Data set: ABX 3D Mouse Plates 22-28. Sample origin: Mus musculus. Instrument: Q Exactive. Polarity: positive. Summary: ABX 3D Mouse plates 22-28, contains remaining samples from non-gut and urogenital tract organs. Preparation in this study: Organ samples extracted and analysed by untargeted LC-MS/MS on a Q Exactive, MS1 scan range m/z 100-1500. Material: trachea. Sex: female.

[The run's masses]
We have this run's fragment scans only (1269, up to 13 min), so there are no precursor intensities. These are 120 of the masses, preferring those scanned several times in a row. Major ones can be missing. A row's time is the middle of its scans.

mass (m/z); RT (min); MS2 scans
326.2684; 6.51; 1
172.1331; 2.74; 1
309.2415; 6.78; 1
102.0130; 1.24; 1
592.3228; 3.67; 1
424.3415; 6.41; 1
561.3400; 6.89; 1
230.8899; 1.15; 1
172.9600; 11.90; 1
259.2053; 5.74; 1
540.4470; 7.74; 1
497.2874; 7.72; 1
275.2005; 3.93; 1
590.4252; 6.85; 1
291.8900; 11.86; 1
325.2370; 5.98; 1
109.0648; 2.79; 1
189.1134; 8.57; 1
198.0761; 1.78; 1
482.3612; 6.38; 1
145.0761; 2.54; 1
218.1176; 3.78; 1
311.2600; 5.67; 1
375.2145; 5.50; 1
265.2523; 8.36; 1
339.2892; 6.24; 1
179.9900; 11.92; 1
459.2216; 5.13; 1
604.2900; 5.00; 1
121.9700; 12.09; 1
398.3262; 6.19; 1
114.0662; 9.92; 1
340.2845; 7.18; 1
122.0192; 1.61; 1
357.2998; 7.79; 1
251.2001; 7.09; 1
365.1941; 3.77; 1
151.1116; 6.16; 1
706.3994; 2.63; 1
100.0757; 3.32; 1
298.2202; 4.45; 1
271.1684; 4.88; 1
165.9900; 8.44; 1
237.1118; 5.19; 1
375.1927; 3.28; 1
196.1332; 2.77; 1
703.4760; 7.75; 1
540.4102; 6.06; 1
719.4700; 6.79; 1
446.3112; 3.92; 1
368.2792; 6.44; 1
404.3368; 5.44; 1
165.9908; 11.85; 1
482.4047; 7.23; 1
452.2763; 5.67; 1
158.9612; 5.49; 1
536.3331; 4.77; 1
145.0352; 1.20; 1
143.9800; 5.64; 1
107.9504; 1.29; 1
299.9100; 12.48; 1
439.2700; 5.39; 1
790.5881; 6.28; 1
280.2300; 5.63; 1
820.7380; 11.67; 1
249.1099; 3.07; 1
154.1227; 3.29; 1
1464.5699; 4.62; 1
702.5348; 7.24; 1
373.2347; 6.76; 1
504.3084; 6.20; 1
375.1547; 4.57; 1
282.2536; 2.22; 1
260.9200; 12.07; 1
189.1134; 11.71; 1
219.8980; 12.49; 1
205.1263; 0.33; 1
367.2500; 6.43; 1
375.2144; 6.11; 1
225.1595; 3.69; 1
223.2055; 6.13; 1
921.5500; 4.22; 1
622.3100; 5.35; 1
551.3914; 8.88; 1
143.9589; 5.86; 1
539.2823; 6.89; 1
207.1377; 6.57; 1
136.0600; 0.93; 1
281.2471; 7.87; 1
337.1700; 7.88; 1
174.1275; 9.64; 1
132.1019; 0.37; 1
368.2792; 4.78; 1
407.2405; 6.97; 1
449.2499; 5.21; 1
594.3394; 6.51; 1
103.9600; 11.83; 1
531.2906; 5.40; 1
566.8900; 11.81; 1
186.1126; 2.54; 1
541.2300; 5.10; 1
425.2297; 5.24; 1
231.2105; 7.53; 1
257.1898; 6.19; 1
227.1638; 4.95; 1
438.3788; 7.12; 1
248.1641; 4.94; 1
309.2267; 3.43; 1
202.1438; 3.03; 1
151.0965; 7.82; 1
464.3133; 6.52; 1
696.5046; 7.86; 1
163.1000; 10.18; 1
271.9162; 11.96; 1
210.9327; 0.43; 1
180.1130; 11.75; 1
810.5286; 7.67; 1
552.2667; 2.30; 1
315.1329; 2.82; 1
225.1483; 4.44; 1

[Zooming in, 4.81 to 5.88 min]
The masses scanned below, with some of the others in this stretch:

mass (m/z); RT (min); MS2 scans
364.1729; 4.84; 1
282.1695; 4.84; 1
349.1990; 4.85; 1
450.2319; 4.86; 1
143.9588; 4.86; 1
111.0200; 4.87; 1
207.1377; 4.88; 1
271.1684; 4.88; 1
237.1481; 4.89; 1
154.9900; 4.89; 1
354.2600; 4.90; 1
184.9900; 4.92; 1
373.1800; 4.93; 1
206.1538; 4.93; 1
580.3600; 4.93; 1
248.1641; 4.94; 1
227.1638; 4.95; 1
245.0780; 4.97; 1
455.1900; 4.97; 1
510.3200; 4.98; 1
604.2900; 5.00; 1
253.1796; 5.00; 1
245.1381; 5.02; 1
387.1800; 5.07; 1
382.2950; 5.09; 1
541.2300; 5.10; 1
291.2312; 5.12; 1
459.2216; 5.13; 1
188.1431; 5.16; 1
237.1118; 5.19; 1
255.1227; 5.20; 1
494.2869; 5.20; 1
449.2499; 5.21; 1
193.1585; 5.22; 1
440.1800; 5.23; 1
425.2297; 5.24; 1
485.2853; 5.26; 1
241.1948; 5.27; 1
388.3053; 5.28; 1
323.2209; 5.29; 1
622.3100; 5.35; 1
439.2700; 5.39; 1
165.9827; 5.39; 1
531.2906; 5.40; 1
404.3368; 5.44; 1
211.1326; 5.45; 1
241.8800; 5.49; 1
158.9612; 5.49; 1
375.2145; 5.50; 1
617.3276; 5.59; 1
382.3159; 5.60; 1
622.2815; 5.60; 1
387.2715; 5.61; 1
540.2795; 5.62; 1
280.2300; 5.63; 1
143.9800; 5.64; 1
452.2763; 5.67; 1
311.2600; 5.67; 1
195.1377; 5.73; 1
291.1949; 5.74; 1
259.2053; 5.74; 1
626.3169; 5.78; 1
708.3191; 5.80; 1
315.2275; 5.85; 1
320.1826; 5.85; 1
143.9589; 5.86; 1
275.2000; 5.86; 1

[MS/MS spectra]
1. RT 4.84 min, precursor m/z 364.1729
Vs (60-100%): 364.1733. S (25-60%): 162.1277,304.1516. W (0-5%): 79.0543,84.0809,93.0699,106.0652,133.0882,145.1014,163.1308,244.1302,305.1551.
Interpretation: Tentative composition C17H27NNaO6+.
Fragment ions: 79.0543 = C6H7+ | 84.0809 = C5H10N+ | 93.0699 = C7H9+ | 106.0652 = C7H8N+ | 145.1014 = C11H13+ | 162.1277 = C11H16N+ | 244.1302 = C13H19NNaO2+ (loss of C4H8O4) | 304.1516 = C15H23NNaO4+ (loss of C2H4O2) | 364.1733 = C17H27NNaO6+ precursor

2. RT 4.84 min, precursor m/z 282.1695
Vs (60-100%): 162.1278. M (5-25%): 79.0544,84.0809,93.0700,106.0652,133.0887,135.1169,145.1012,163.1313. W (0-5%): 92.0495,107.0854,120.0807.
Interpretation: C15H24NO4+; most likely C15H23NO4 as [M+H]+. No structure assigned. Likely class: Carboxylic acids and derivatives.
Fragment ions: 79.0544 = C6H7+ | 84.0809 = C5H10N+ (loss of C10H14O4) | 93.0700 = C7H9+ (loss of C8H15NO4) | 106.0652 = C7H8N+ (loss of C8H16O4) | 107.0854 = C8H11+ (loss of C7H13NO4) | 120.0807 = C8H10N+ (loss of C7H14O4) | 135.1169 = C10H15+ (loss of C5H9NO4) | 145.1012 = C11H13+ (loss of C4H11NO4) | 162.1278 = C11H16N+ (loss of C4H8O4)

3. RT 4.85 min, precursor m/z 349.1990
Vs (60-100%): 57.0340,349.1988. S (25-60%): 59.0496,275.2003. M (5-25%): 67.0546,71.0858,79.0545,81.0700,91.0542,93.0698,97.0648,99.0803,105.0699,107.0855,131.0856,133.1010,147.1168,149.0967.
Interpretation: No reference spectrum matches. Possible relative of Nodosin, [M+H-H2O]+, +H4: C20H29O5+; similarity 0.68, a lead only. No confident formula. By mass alone: 149.0967 C10H13O+, 147.1168 C11H15+, 133.1010 C10H13+, 131.0856 C10H11+, 107.0855 C8H11+, 105.0699 C8H9+, 99.0803 C6H11O+, 97.0648 C6H9O+, 93.0698 C7H9+, 91.0542 C7H7+, 81.0700 C6H9+, 79.0545 C6H7+, 71.0858 C5H11+, 67.0546 C5H7+, 59.0496 C3H7O+, 57.0340 C3H5O+. Often a marker: 91.0542 (benzyl or tropylium); isomers are possible.

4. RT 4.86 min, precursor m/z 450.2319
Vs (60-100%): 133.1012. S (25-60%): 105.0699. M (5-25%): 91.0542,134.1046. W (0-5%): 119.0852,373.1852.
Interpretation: Tentative composition C20H36NO10+. Another ion of the same compound would help confirm this.
Fragment ions: 91.0542 = C7H7+ | 105.0699 = C8H9+ | 119.0852 = C9H11+ | 133.1012 = C10H13+

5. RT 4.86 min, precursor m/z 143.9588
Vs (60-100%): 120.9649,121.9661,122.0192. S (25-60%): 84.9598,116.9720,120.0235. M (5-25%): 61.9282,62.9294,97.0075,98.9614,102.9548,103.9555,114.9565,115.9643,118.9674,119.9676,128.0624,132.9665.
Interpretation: Likely inorganic or metal-containing ion.

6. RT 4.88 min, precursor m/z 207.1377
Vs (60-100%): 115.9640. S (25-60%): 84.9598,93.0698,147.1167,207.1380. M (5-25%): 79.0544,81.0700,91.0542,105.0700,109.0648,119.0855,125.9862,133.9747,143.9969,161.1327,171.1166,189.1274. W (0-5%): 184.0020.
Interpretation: The ion is C13H19O2+.
Fragment ions: 79.0544 = C6H7+ (loss of C7H12O2) | 81.0700 = C6H9+ (loss of C7H10O2) | 91.0542 = C7H7+ (loss of C6H12O2) | 93.0698 = C7H9+ (loss of C6H10O2) | 105.0700 = C8H9+ (loss of C5H10O2) | 109.0648 = C7H9O+ (loss of C6H10O) | 119.0855 = C9H11+ (loss of C4H8O2) | 147.1167 = C11H15+ (loss of C2H4O2) | 161.1327 = C12H17+ (loss of CH2O2) | 171.1166 = C13H15+ (loss of 2 H2O) | 189.1274 = C13H17O+ (loss of H2O) | 207.1380 = C13H19O2+ precursor

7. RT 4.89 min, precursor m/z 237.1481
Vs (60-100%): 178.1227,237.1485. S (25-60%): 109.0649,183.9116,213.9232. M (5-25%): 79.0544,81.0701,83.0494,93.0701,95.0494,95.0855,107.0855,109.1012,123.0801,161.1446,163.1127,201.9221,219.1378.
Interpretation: The ion is C14H21O3+. Much of the strong signal is not assigned to this ion.

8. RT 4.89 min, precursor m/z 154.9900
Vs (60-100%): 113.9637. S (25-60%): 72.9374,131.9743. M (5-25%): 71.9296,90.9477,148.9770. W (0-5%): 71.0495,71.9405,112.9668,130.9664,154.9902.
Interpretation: Likely inorganic or metal-containing ion.

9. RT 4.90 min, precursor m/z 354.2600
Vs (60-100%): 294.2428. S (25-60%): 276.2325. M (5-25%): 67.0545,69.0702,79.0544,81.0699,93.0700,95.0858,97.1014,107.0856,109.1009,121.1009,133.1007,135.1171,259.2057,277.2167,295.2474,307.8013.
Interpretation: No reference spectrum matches. No confident formula. By mass alone: 135.1171 C10H15+, 133.1007 C10H13+, 121.1009 C9H13+, 109.1009 C8H13+, 107.0856 C8H11+, 97.1014 C7H13+, 95.0858 C7H11+, 93.0700 C7H9+, 81.0699 C6H9+, 79.0544 C6H7+, 69.0702 C5H9+, 67.0545 C5H7+.

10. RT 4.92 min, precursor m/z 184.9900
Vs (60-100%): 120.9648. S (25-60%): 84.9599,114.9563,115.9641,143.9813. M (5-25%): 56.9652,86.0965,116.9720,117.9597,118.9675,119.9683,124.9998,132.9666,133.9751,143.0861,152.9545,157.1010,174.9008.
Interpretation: Likely inorganic or metal-containing ion.

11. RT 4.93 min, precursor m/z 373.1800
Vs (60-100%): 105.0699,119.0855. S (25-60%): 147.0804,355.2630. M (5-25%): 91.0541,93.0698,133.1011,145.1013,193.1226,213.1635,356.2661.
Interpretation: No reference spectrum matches. Tentative formulas, best first: C25H25O3+ 0.58. Under C25H25O3+: assigned product ions: 193.1226 C12H17O2+, 147.0804 C10H11O+, 145.1013 C11H13+, 133.1011 C10H13+, 119.0855 C9H11+, 105.0699 C8H9+, 93.0698 C7H9+, 91.0541 C7H7+.

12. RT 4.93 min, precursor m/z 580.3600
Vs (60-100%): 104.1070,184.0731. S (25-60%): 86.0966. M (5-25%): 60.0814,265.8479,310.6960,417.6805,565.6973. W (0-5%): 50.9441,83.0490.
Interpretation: C28H55NO9P+; most likely C28H54NO9P as [M+H]+. No structure assigned. Likely class: Glycerophospholipids.
Fragment ions: 60.0814 = C3H10N+ | 83.0490 = C5H7O+ | 86.0966 = C5H12N+ | 104.1070 = C5H14NO+ | 184.0731 = C5H15NO4P+

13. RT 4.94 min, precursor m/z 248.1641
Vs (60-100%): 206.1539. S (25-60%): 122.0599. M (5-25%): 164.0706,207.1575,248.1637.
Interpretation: C15H22NO2+; most likely C15H21NO2 as [M+H]+. No structure assigned.
Fragment ions: 122.0599 = C7H8NO+ (loss of C8H14O) | 164.0706 = C9H10NO2+ (loss of C6H12) | 206.1539 = C13H20NO+ (loss of C2H2O) | 248.1637 = C15H22NO2+ precursor

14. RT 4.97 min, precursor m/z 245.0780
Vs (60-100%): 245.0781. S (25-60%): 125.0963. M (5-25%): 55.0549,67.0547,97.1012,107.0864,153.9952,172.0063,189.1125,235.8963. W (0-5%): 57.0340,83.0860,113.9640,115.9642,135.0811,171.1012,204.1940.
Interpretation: Tentative composition C12H14NaO4+. A better scan would help confirm this.

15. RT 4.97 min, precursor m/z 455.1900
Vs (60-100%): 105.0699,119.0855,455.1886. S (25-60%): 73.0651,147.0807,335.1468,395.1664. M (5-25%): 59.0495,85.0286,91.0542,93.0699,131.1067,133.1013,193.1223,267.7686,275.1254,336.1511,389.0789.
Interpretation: C20H32NaO10+; most likely C20H32O10 as [M+Na]+. No structure assigned.
Fragment ions: 59.0495 = C3H7O+ | 73.0651 = C4H9O+ | 85.0286 = C4H5O2+ | 91.0542 = C7H7+ | 93.0699 = C7H9+ | 105.0699 = C8H9+ | 119.0855 = C9H11+ | 131.1067 = C7H15O2+ | 133.1013 = C10H13+ | 147.0807 = C10H11O+ | 193.1223 = C12H17O2+ | 275.1254 = C14H20NaO4+ (loss of C6H12O6) | 335.1468 = C16H24NaO6+ (loss of C4H8O4) | 395.1664 = C18H28NaO8+ (loss of C2H4O2) | 455.1886 = C20H32NaO10+ precursor

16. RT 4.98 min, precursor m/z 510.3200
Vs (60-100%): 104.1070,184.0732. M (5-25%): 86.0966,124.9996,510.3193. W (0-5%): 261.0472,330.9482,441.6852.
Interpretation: Tentatively the lipid LPC 16:1;O (C24H48NO8P, [M+H]+).
Fragment ions: 86.0966 = C5H12N+ | 104.1070 = C5H14NO+ | 124.9996 = C2H6O4P+ | 184.0732 = C5H15NO4P+ | 510.3193 = C24H49NO8P+ precursor

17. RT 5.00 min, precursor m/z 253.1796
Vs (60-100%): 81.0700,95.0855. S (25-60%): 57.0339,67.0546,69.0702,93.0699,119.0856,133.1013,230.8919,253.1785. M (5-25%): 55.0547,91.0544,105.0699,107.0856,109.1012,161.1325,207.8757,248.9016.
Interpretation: The ion is C15H25O3+.
Fragment ions: 55.0547 = C4H7+ (loss of C11H18O3) | 57.0339 = C3H5O+ (loss of C12H20O2) | 67.0546 = C5H7+ (loss of C10H18O3) | 69.0702 = C5H9+ (loss of C10H16O3) | 81.0700 = C6H9+ (loss of C9H16O3) | 91.0544 = C7H7+ (loss of C8H18O3) | 93.0699 = C7H9+ (loss of C8H16O3) | 95.0855 = C7H11+ (loss of C8H14O3) | 105.0699 = C8H9+ (loss of C7H16O3) | 107.0856 = C8H11+ (loss of C7H14O3) | 109.1012 = C8H13+ (loss of C7H12O3) | 119.0856 = C9H11+ (loss of C6H14O3) | 133.1013 = C10H13+ (loss of C5H12O3) | 161.1325 = C12H17+ (loss of C3H8O3) | 253.1785 = C15H25O3+ precursor

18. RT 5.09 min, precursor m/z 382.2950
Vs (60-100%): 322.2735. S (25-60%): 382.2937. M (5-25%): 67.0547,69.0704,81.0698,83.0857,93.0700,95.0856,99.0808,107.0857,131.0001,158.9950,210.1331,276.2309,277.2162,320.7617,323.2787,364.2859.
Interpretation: The ion is C22H40NO4+.
Fragment ions: 67.0547 = C5H7+ | 69.0704 = C5H9+ | 81.0698 = C6H9+ | 83.0857 = C6H11+ | 93.0700 = C7H9+ | 95.0856 = C7H11+ | 99.0808 = C6H11O+ | 107.0857 = C8H11+ | 277.2162 = C18H29O2+ (loss of C4H11NO2) | 322.2735 = C20H36NO2+ (loss of C2H4O2) | 364.2859 = C22H38NO3+ (loss of H2O) | 382.2937 = C22H40NO4+ precursor

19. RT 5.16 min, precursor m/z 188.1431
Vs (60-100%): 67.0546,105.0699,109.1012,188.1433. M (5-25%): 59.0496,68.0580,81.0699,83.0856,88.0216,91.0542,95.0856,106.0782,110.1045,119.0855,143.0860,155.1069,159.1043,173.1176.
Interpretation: Tentative composition C13H18N+. The call may need more than this one scan.
Fragment ions: 67.0546 = C5H7+ (loss of C8H11N) | 81.0699 = C6H9+ (loss of C7H9N) | 83.0856 = C6H11+ (loss of C7H7N) | 91.0542 = C7H7+ (loss of C6H11N) | 95.0856 = C7H11+ (loss of C6H7N) | 105.0699 = C8H9+ (loss of C5H9N) | 109.1012 = C8H13+ (loss of C5H5N) | 119.0855 = C9H11+ (loss of C4H7N) | 143.0860 = C11H11+ (loss of C2H7N) | 188.1433 = C13H18N+ precursor

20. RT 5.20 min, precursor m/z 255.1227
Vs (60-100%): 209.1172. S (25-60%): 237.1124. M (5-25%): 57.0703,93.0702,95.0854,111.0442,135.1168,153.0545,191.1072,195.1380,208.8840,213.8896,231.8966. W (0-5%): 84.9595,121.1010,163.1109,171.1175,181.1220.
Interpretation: C13H19O5+; most likely C13H18O5 as [M+H]+. No structure assigned.
Structure candidates for C13H18O5 [M+H]+, most likely first: CC(=O)C(CC(=O)O)C1=C(O)CC(C)(C)CC1=O, p=0.25 | CC1(C)CC(=O)C(=C(O)CCCC(=O)O)C(=O)C1, p=0.22 | CC1(C)CC2(C)CC(=O)C1C(C(=O)O)C2C(=O)O, p=0.09 | none of these, p=0.44
Fragment ions: 57.0703 = C4H9+ (loss of C9H10O5) | 93.0702 = C7H9+ (loss of C6H10O5) | 95.0854 = C7H11+ (loss of C6H8O5) | 111.0442 = C6H7O2+ (loss of C7H12O3) | 121.1010 = C9H13+ (loss of C4H6O5) | 135.1168 = C10H15+ (loss of C3H4O5) | 153.0545 = C8H9O3+ (loss of C5H10O2) | 163.1109 = C11H15O+ (loss of C2H4O4) | 181.1220 = C11H17O2+ (loss of C2H2O3) | 191.1072 = C12H15O2+ (loss of CH2O2 + H2O) | 209.1172 = C12H17O3+ (loss of CH2O2) | 237.1124 = C13H17O4+ (loss of H2O)

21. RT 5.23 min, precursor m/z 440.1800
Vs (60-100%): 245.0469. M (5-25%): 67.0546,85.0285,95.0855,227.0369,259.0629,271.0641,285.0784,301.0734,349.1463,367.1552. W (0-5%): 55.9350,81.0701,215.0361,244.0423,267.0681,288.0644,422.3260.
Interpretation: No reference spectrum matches. No confident formula. By mass alone: 95.0855 C7H11+, 85.0285 C4H5O2+, 67.0546 C5H7+.

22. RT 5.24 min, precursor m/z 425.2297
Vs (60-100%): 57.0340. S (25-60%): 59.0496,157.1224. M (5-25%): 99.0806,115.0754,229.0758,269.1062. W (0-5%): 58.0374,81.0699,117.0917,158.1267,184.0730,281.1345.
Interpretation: Tentative composition C21H38KO6+. Another ion of the same compound would help confirm this.
Fragment ions: 57.0340 = C3H5O+ | 59.0496 = C3H7O+ | 81.0699 = C6H9+ | 99.0806 = C6H11O+ | 115.0754 = C6H11O2+ | 117.0917 = C6H13O2+ | 157.1224 = C9H17O2+

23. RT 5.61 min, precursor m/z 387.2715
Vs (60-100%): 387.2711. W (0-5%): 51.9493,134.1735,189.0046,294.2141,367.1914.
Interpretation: The ion is C19H40NaO6+. Another ion of the same compound would help confirm this.

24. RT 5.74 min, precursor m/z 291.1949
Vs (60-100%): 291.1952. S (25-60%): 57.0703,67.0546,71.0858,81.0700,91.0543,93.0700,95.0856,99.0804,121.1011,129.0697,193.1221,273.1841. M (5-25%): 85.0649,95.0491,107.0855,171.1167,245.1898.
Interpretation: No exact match. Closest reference: FA 18:3;O ([M+H-H2O]+ 277.2162), shifted by +13.9793 (+O -H2). That gives C18H27O3+. The link is tentative.
Fragment ions: 57.0703 = C4H9+ | 67.0546 = C5H7+ | 71.0858 = C5H11+ | 81.0700 = C6H9+ | 85.0649 = C5H9O+ | 91.0543 = C7H7+ | 93.0700 = C7H9+ (loss of C11H18O3) | 95.0491 = C6H7O+ (loss of C12H20O2) | 95.0856 = C7H11+ (loss of C11H16O3) | 99.0804 = C6H11O+ (loss of C12H16O2) | 107.0855 = C8H11+ (loss of C10H16O3) | 121.1011 = C9H13+ (loss of C9H14O3) | 193.1221 = C12H17O2+ (loss of C6H10O) | 273.1841 = C18H25O2+ (loss of H2O) | 291.1952 = C18H27O3+ precursor

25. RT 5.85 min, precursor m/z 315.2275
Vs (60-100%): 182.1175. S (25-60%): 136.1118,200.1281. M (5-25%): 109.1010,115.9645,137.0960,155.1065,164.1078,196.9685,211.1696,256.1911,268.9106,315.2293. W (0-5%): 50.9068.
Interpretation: The ion is C16H31N2O4+.
Fragment ions: 109.1010 = C8H13+ | 136.1118 = C9H14N+ (loss of C7H17NO4) | 137.0960 = C9H13O+ (loss of C7H18N2O3) | 155.1065 = C9H15O2+ (loss of C7H16N2O2) | 164.1078 = C10H14NO+ | 182.1175 = C10H16NO2+ (loss of C6H15NO2) | 200.1281 = C10H18NO3+ (loss of C6H13NO) | 211.1696 = C13H23O2+ (loss of C3H8N2O2) | 256.1911 = C14H26NO3+ (loss of C2H5NO) | 315.2293 = C16H31N2O4+ precursor

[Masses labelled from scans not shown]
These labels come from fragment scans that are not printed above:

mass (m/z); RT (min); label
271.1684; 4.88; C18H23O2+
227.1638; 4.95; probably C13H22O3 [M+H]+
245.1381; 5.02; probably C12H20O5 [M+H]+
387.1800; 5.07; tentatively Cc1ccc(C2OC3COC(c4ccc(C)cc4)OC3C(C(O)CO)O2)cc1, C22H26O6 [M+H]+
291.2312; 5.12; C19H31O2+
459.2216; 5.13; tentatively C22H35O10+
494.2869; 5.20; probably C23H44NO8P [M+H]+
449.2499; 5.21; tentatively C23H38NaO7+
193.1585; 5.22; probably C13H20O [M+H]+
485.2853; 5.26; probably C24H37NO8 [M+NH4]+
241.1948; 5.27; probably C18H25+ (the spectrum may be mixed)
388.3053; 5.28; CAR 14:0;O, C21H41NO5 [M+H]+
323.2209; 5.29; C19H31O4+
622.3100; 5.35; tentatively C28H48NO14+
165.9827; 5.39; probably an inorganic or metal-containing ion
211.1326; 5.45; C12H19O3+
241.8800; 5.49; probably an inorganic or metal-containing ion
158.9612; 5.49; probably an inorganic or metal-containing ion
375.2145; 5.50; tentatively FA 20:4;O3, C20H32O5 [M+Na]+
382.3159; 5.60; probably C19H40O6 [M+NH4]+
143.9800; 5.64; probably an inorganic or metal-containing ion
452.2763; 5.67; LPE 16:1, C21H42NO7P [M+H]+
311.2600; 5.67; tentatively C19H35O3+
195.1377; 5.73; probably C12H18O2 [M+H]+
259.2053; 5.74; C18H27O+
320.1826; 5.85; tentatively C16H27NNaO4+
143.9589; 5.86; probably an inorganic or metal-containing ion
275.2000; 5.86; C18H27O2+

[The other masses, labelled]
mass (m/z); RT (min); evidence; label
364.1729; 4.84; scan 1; tentatively C17H27NNaO6+
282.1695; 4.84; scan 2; probably C15H23NO4 [M+H]+
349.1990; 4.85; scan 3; unlabelled
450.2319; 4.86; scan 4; tentatively C20H36NO10+
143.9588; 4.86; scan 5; probably an inorganic or metal-containing ion
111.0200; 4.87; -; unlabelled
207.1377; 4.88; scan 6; C13H19O2+
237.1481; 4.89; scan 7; probably C14H21O3+ (the spectrum may be mixed)
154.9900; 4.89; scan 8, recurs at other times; probably an inorganic or metal-containing ion (perhaps background, or a peak's tail)
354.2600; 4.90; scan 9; unlabelled
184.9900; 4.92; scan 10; probably an inorganic or metal-containing ion
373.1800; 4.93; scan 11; unlabelled
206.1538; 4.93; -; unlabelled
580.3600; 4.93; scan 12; probably C28H54NO9P [M+H]+
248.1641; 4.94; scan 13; probably C15H21NO2 [M+H]+
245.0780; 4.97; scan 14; tentatively C12H14NaO4+
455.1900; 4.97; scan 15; probably C20H32O10 [M+Na]+
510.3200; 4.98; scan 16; tentatively LPC 16:1;O, C24H48NO8P [M+H]+
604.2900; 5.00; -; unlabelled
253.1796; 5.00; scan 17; C15H25O3+
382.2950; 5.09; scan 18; C22H40NO4+
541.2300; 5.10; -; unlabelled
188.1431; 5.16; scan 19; tentatively C13H18N+
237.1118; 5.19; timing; probably [M+H-H2O]+ of the molecule that gives 255.1227 (C13H18O5)
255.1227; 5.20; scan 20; probably C13H18O5 [M+H]+
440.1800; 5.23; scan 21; unlabelled
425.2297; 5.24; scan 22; tentatively C21H38KO6+
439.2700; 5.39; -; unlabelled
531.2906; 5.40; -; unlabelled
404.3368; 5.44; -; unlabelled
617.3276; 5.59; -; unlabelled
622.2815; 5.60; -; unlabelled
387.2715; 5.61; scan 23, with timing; probably [M+Na]+ of the molecule that gives 382.3159 (C19H40O6)
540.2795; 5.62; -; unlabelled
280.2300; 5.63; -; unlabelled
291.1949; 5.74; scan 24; C18H27O3+
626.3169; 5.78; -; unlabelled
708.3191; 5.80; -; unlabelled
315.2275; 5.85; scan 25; C16H31N2O4+

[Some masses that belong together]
- At 5.20 min, 2 masses probably come from one molecule, C13H18O5: 255.1227 [M+H]+ and 237.1118 [M+H-H2O]+.
- At 5.60 min, 2 masses probably come from one molecule, C19H40O6: 382.3159 [M+NH4]+ and 387.2715 [M+Na]+.